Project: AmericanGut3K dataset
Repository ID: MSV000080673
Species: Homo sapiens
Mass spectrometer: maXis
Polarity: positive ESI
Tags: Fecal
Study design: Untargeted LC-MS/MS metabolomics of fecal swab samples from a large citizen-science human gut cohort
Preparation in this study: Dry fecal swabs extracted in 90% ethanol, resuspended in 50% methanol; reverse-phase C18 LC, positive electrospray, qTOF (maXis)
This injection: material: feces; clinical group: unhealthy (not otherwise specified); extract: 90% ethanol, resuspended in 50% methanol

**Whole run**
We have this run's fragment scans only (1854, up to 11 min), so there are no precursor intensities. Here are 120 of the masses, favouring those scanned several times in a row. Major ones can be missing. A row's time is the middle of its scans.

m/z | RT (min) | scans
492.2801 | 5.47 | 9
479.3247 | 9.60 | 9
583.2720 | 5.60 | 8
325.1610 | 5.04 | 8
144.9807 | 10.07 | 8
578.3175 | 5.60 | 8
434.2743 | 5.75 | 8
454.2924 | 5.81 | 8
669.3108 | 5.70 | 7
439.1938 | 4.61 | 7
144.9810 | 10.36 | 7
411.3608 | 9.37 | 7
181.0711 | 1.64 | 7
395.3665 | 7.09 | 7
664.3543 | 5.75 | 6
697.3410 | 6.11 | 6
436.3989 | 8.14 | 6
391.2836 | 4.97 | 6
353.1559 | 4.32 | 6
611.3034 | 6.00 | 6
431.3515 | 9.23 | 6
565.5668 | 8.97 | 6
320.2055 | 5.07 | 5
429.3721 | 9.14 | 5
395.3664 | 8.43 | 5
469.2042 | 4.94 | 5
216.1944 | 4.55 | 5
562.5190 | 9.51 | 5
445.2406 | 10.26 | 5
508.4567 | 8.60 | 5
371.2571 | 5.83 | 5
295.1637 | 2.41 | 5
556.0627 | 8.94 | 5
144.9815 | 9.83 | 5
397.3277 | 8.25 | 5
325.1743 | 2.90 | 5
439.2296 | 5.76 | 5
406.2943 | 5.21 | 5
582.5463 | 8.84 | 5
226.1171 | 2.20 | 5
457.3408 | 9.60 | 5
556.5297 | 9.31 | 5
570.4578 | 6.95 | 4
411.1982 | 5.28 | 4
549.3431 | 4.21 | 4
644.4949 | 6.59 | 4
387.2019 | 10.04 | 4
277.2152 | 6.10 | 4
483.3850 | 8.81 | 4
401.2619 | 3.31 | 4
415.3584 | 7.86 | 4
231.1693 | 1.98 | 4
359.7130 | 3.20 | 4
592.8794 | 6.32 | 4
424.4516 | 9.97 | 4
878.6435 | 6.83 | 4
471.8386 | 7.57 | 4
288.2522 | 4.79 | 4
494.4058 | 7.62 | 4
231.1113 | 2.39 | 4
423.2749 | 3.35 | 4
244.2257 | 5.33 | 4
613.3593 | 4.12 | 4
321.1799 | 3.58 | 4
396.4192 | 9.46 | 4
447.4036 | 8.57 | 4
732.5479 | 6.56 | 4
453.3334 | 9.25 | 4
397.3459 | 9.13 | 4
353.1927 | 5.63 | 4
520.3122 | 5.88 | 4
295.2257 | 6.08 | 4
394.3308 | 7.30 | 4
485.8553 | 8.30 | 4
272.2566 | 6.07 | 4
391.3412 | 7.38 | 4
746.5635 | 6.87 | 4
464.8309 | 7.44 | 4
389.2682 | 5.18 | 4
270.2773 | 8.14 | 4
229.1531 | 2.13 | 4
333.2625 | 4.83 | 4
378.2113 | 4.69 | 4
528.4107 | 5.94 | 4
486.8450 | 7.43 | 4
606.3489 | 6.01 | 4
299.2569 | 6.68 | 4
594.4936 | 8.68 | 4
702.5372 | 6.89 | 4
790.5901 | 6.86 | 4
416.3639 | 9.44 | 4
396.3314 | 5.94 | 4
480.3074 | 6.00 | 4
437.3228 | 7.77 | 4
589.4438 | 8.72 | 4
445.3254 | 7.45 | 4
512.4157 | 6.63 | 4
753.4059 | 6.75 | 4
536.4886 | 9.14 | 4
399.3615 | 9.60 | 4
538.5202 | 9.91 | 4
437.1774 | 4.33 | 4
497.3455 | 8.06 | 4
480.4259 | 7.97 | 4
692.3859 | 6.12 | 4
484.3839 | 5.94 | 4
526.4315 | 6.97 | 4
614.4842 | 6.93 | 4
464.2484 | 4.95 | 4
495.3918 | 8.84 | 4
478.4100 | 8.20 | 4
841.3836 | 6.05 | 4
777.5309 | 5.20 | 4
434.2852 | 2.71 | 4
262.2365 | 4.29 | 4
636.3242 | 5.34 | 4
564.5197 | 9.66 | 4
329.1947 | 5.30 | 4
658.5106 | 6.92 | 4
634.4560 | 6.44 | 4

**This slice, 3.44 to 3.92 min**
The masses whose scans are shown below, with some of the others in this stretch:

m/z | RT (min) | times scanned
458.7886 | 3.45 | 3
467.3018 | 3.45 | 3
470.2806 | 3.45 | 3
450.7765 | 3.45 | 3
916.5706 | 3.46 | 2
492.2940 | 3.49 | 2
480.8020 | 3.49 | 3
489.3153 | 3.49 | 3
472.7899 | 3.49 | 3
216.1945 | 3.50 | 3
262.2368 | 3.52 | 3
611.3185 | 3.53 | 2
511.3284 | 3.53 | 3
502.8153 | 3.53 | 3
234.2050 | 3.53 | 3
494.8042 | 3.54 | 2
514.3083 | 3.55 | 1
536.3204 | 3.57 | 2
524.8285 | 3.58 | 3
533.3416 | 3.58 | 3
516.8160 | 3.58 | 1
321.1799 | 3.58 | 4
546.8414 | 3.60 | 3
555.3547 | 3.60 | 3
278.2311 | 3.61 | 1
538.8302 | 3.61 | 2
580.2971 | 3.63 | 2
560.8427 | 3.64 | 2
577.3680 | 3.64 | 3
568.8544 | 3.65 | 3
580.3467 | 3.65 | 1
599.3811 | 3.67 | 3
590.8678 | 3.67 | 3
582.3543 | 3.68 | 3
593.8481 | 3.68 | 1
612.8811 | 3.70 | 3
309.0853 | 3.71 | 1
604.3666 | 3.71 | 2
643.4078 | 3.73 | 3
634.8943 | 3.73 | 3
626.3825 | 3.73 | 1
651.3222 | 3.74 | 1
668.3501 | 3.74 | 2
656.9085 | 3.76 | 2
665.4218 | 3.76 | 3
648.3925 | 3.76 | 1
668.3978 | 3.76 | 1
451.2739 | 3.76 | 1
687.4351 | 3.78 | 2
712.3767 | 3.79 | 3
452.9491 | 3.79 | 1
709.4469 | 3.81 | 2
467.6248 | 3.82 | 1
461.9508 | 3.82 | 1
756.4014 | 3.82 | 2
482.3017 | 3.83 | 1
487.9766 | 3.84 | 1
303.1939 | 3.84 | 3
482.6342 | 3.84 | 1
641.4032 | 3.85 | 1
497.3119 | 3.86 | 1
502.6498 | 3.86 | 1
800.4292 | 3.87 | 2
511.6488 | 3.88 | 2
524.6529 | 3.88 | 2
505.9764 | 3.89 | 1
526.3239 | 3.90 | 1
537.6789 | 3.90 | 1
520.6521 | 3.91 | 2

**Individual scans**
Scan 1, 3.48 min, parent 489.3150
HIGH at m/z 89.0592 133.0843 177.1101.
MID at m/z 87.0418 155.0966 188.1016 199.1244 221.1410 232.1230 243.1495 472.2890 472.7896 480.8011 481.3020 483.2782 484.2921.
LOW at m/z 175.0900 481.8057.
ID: Mass differences fit NH3 to 472.2890. Low-mass fragments fit 89.0592 C4H9O2+.

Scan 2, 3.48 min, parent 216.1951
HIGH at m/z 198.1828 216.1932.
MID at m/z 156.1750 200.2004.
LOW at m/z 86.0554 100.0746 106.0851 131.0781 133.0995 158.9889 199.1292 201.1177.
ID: Likely formula C12H25NO2 ([M+H]+, ion C12H26NO2+).
Annotated peaks: 100.0746 C5H10NO+ (C7H16O lost); 106.0851 C4H12NO2+ (C8H14 lost); 198.1828 C12H24NO+ (H2O lost); 216.1932 precursor

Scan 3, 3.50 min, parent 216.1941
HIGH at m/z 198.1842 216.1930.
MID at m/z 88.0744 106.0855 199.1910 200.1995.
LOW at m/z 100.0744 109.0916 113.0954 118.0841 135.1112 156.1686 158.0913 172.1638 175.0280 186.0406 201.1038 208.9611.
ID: Likely formula C12H25NO2 ([M+H]+, ion C12H26NO2+).
Annotated peaks: 88.0744 C4H10NO+ (C8H16O lost); 100.0744 C5H10NO+ (C7H16O lost); 106.0855 C4H12NO2+ (C8H14 lost); 113.0954 C7H13O+ (C5H13NO lost); 198.1842 C12H24NO+ (H2O lost); 216.1930 precursor

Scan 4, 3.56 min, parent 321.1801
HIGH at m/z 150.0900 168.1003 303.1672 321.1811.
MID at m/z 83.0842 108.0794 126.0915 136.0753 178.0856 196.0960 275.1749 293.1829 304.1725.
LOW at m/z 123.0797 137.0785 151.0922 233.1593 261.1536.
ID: Likely formula C17H24N2O4 ([M+H]+, ion C17H25N2O4+).
Annotated peaks: 83.0842 C6H11+; 108.0794 C7H10N+; 123.0797 C8H11O+ (C9H14N2O3 lost); 126.0915 C7H12NO+ (C10H13NO3 lost); 136.0753 C8H10NO+ (C9H15NO3 lost); 150.0900 C9H12NO+ (C8H13NO3 lost); 168.1003 C9H14NO2+ (C8H11NO2 lost); 178.0856 C10H12NO2+ (C7H13NO2 lost); 196.0960 C10H14NO3+ (C7H11NO lost); 275.1749 C16H23N2O2+ (CH2O2 lost); 293.1829 C16H25N2O3+ (CO lost); 303.1672 C17H23N2O3+ (H2O lost); 321.1811 precursor

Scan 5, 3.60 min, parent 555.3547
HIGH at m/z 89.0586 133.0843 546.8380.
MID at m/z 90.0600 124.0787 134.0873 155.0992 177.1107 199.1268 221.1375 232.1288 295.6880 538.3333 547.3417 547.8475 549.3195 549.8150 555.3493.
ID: Low-mass fragments fit 89.0586 C4H9O2+.

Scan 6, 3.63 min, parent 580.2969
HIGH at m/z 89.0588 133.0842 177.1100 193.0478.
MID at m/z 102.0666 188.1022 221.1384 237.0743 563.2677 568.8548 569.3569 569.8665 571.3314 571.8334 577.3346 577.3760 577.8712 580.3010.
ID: Ion formula probably C26H46NO13+.
Annotated peaks: 89.0588 C4H9O2+; 133.0842 C6H13O3+; 177.1100 C8H17O4+; 193.0478 C10H9O4+; 221.1384 C10H21O5+; 237.0743 C12H13O5+; 563.2677 C26H43O13+ (NH3 lost)
Candidates for C26H42O13 [M+NH4]+, with the chance of each: O=C(O)c1ccccc1C(=O)OCCOCCOCCOCCOCCOCCOCCOCCOCCO (in silico) (0.17); none of these (0.83)

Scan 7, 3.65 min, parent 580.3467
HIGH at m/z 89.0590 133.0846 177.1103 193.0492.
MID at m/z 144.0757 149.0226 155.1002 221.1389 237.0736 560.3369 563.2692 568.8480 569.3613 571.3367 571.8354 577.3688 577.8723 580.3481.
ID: Mass differences fit HF to 560.3369. Low-mass fragments fit 89.0590 C4H9O2+.

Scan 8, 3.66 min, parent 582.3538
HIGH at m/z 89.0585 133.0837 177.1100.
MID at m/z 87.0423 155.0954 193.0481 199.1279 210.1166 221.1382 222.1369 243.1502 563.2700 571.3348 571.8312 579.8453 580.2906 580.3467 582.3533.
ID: Ion formula probably C38H48NO4+. This ion alone may not settle the call.

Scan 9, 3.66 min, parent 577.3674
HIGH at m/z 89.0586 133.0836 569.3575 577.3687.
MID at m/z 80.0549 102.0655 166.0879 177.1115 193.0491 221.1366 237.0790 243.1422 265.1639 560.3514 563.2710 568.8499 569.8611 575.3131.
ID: Low-mass fragments fit 89.0586 C4H9O2+.

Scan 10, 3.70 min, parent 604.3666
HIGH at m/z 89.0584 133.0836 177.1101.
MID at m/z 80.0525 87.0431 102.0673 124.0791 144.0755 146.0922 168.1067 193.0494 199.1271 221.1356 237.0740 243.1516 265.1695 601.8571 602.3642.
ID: Ion formula probably C30H54NO11+. A better scan would help confirm this.
Annotated peaks: 87.0431 C4H7O2+; 89.0584 C4H9O2+; 177.1101 C8H17O4+; 193.0494 C10H9O4+; 221.1356 C10H21O5+; 237.0740 C12H13O5+

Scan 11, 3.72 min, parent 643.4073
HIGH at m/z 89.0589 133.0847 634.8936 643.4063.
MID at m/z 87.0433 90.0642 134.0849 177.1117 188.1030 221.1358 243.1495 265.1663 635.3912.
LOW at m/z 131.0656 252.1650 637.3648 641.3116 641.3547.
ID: Low-mass fragments fit 89.0589 C4H9O2+, 87.0433 C4H7O2+.

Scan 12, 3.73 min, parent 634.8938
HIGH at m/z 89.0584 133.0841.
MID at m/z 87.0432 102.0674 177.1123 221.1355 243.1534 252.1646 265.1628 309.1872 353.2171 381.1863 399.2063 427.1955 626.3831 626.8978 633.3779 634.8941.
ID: Low-mass fragments fit 89.0584 C4H9O2+, 87.0432 C4H7O2+.

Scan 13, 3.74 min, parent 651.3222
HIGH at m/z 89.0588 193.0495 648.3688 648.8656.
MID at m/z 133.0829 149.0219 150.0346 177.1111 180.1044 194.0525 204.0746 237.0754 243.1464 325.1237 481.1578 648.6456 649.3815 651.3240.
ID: Ion formula probably C30H51O15+. This ion alone may not settle the call. Some main peaks are unassigned, so the spectrum may be mixed.

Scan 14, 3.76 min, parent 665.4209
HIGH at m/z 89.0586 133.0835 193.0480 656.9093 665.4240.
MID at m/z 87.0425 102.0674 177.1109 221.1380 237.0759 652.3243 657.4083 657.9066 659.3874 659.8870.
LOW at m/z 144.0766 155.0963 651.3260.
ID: Ion formula probably C32H66KO11+. A better scan would help confirm this.

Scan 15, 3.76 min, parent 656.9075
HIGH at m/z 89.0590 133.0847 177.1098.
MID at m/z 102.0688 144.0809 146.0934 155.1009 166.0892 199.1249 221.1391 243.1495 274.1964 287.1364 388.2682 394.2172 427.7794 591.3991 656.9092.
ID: Low-mass fragments fit 144.0809 C10H10N+, 89.0590 C4H9O2+.

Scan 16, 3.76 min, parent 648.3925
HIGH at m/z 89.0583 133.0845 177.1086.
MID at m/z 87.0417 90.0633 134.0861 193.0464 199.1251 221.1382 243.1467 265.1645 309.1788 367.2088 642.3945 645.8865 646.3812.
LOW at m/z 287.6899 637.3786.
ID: Ion formula probably C32H58NO12+. A better scan would help confirm this.
Annotated peaks: 89.0583 C4H9O2+; 133.0845 C6H13O3+; 221.1382 C10H21O5+; 265.1645 C12H25O6+; 367.2088 C20H31O6+

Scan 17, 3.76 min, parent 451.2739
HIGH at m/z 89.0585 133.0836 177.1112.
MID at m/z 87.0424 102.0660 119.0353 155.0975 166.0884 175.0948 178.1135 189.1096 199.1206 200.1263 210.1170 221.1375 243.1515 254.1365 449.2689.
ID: Low-mass fragments fit 89.0585 C4H9O2+, 87.0424 C4H7O2+.

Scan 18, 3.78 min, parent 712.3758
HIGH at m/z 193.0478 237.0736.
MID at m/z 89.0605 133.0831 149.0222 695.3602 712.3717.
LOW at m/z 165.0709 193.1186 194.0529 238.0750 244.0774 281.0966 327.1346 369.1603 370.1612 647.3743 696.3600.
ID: Likely formula C32H54O16 ([M+NH4]+, ion C32H58NO16+). A better scan would help confirm this.
Annotated peaks: 149.0222 C8H5O3+; 193.0478 C10H9O4+; 237.0736 C12H13O5+; 327.1346 C23H19O2+; 369.1603 C29H21+; 370.1612 C21H24NO5+; 712.3717 precursor

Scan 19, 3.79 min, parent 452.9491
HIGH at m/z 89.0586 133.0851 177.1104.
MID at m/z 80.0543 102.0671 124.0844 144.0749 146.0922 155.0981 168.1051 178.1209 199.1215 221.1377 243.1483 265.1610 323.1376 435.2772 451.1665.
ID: Low-mass fragments fit 144.0749 C5H10N3O2+, 89.0586 C4H9O2+. Tentative formulas, best first: C12H17BrCl2KN4O3+, score 0.27.

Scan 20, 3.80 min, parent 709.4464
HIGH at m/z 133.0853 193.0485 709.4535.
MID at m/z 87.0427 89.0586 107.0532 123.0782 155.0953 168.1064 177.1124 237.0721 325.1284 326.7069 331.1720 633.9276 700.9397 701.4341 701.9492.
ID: Low-mass fragments fit 89.0586 C4H9O2+, 87.0427 C4H7O2+.

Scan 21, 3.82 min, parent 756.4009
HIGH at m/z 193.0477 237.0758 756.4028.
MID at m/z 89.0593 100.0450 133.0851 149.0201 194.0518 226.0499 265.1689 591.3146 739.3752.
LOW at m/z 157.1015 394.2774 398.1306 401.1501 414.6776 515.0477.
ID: Mass differences fit NH3 to 739.3752. Low-mass fragments fit 89.0593 C4H9O2+. Tentative formulas, best first: C40H58N3O11+, score 0.11.

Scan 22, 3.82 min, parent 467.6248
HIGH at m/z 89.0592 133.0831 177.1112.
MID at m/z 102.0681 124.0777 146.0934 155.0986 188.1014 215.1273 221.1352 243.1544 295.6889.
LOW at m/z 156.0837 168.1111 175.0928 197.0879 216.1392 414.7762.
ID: Low-mass fragments fit 89.0592 C4H9O2+.

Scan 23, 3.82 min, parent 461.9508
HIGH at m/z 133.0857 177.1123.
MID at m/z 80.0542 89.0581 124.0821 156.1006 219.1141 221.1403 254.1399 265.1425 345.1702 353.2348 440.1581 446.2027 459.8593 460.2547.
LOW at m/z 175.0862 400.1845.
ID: Low-mass fragments fit 133.0857 C6H13O3+, 89.0581 C4H9O2+.

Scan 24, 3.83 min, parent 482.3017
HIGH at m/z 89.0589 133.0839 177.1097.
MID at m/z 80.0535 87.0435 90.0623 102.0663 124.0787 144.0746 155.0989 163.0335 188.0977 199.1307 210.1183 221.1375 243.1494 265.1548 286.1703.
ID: Low-mass fragments fit 89.0589 C4H9O2+, 87.0435 C4H7O2+.

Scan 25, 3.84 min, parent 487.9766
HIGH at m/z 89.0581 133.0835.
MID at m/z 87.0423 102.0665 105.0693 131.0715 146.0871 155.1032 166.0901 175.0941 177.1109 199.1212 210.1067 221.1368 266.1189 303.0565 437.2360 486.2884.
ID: Low-mass fragments fit 105.0693 C8H9+, 89.0581 C4H9O2+.

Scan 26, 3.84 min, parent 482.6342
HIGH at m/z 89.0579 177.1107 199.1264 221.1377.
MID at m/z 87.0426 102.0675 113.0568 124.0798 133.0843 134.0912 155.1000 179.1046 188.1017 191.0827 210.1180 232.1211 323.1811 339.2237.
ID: Low-mass fragments fit 87.0426 C4H7O2+.

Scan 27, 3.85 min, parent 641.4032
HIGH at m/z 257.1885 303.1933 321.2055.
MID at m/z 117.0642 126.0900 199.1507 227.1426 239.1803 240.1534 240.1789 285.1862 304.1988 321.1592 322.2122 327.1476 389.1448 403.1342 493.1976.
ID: Ion formula probably C38H57O8+. A better scan would help confirm this.

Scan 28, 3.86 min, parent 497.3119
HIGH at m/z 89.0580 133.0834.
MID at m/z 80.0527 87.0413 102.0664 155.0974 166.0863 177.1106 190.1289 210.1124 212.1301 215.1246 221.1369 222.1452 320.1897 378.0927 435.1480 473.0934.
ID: Low-mass fragments fit 166.0863 C9H12NO2+, 89.0580 C4H9O2+.

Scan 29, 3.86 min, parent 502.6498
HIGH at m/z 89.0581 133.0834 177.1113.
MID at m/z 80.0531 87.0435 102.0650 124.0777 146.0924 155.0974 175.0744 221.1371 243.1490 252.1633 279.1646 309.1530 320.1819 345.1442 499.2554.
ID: Low-mass fragments fit 102.0650 C3H8N3O+, 89.0581 C4H9O2+, 87.0435 C4H7O2+.

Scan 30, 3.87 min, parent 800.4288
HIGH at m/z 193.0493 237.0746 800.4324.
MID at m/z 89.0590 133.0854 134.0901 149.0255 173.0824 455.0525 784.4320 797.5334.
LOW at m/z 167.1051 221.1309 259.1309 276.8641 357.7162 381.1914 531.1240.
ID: Low-mass fragments fit 133.0854 C6H13O3+, 89.0590 C4H9O2+.

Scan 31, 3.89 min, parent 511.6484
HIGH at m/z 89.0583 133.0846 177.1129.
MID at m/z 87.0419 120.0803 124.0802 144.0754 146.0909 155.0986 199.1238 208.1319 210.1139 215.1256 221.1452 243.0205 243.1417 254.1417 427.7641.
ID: Low-mass fragments fit 146.0909 C5H12N3O2+, 144.0754 C5H10N3O2+, 120.0803 C8H10N+, 89.0583 C4H9O2+.

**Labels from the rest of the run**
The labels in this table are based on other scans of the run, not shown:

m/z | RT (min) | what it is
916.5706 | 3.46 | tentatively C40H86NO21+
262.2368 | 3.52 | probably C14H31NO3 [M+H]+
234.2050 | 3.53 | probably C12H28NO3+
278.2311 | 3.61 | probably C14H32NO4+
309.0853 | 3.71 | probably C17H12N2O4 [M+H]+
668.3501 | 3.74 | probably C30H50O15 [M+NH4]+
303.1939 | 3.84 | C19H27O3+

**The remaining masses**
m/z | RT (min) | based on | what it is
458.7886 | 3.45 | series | probably an ethoxylated polymer, in a series 44.026 Da apart in neutral mass
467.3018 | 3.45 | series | probably an ethoxylated polymer, in a series 44.026 Da apart in neutral mass
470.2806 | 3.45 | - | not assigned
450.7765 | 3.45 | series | probably an ethoxylated polymer, in a series 44.026 Da apart in neutral mass
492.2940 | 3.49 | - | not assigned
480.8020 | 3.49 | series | probably an ethoxylated polymer, in a series 44.026 Da apart in neutral mass
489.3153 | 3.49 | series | probably an ethoxylated polymer, in a series 44.026 Da apart in neutral mass
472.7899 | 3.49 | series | probably an ethoxylated polymer, in a series 44.026 Da apart in neutral mass
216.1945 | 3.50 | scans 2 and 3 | probably C12H25NO2 [M+H]+
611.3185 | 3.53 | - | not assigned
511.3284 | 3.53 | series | probably an ethoxylated polymer, in a series 44.026 Da apart in neutral mass
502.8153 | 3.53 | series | probably an ethoxylated polymer, in a series 44.026 Da apart in neutral mass
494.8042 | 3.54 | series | probably an ethoxylated polymer, in a series 44.026 Da apart in neutral mass
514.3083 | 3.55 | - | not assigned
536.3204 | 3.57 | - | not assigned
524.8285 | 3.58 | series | probably an ethoxylated polymer, in a series 44.026 Da apart in neutral mass
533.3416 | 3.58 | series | probably an ethoxylated polymer, in a series 44.026 Da apart in neutral mass
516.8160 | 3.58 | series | probably an ethoxylated polymer, in a series 44.026 Da apart in neutral mass
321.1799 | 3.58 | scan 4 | probably C17H24N2O4 [M+H]+
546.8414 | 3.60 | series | probably an ethoxylated polymer, in a series 44.026 Da apart in neutral mass
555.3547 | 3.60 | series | probably an ethoxylated polymer, in a series 44.026 Da apart in neutral mass
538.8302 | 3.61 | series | probably an ethoxylated polymer, in a series 44.026 Da apart in neutral mass
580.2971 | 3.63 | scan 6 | tentatively C26H46NO13+
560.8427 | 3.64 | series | probably an ethoxylated polymer, in a series 44.026 Da apart in neutral mass
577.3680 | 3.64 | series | probably an ethoxylated polymer, in a series 44.026 Da apart in neutral mass
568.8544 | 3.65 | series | probably an ethoxylated polymer, in a series 44.026 Da apart in neutral mass
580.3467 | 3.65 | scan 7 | not assigned
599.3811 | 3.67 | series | probably an ethoxylated polymer, in a series 44.026 Da apart in neutral mass
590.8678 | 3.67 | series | probably an ethoxylated polymer, in a series 44.026 Da apart in neutral mass
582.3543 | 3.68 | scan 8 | tentatively C38H48NO4+
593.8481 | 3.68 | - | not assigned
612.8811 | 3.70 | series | probably an ethoxylated polymer, in a series 44.026 Da apart in neutral mass
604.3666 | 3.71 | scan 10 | tentatively C30H54NO11+
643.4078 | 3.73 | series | probably an ethoxylated polymer, in a series 44.026 Da apart in neutral mass
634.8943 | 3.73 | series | probably an ethoxylated polymer, in a series 44.026 Da apart in neutral mass
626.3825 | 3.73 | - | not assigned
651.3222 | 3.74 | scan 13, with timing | probably [M+H]+ of the molecule that gives 668.3501 (C30H50O15)
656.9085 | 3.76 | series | probably an ethoxylated polymer, in a series 44.026 Da apart in neutral mass
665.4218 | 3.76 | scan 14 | tentatively C32H66KO11+, in a PEG-type series, so probably a contaminant
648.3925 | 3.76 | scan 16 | tentatively C32H58NO12+
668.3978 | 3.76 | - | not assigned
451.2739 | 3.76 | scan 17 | not assigned
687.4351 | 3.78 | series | probably an ethoxylated polymer, in a series 44.026 Da apart in neutral mass
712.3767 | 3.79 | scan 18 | probably C32H54O16 [M+NH4]+
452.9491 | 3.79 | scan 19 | not assigned
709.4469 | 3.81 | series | probably an ethoxylated polymer, in a series 44.026 Da apart in neutral mass
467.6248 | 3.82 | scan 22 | not assigned
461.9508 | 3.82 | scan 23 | not assigned
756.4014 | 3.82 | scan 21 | not assigned
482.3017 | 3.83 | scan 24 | not assigned
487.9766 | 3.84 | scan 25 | not assigned
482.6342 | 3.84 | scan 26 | not assigned
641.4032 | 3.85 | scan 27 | tentatively C38H57O8+
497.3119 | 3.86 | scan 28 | not assigned
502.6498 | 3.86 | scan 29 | not assigned
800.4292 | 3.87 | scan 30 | not assigned
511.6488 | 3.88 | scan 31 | not assigned
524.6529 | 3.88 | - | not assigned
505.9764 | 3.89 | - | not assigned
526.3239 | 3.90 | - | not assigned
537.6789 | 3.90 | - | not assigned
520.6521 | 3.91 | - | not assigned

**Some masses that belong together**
- At 3.74 min, 2 masses probably come from one molecule, C30H50O15: 668.3501 [M+NH4]+ and 651.3222 [M+H]+.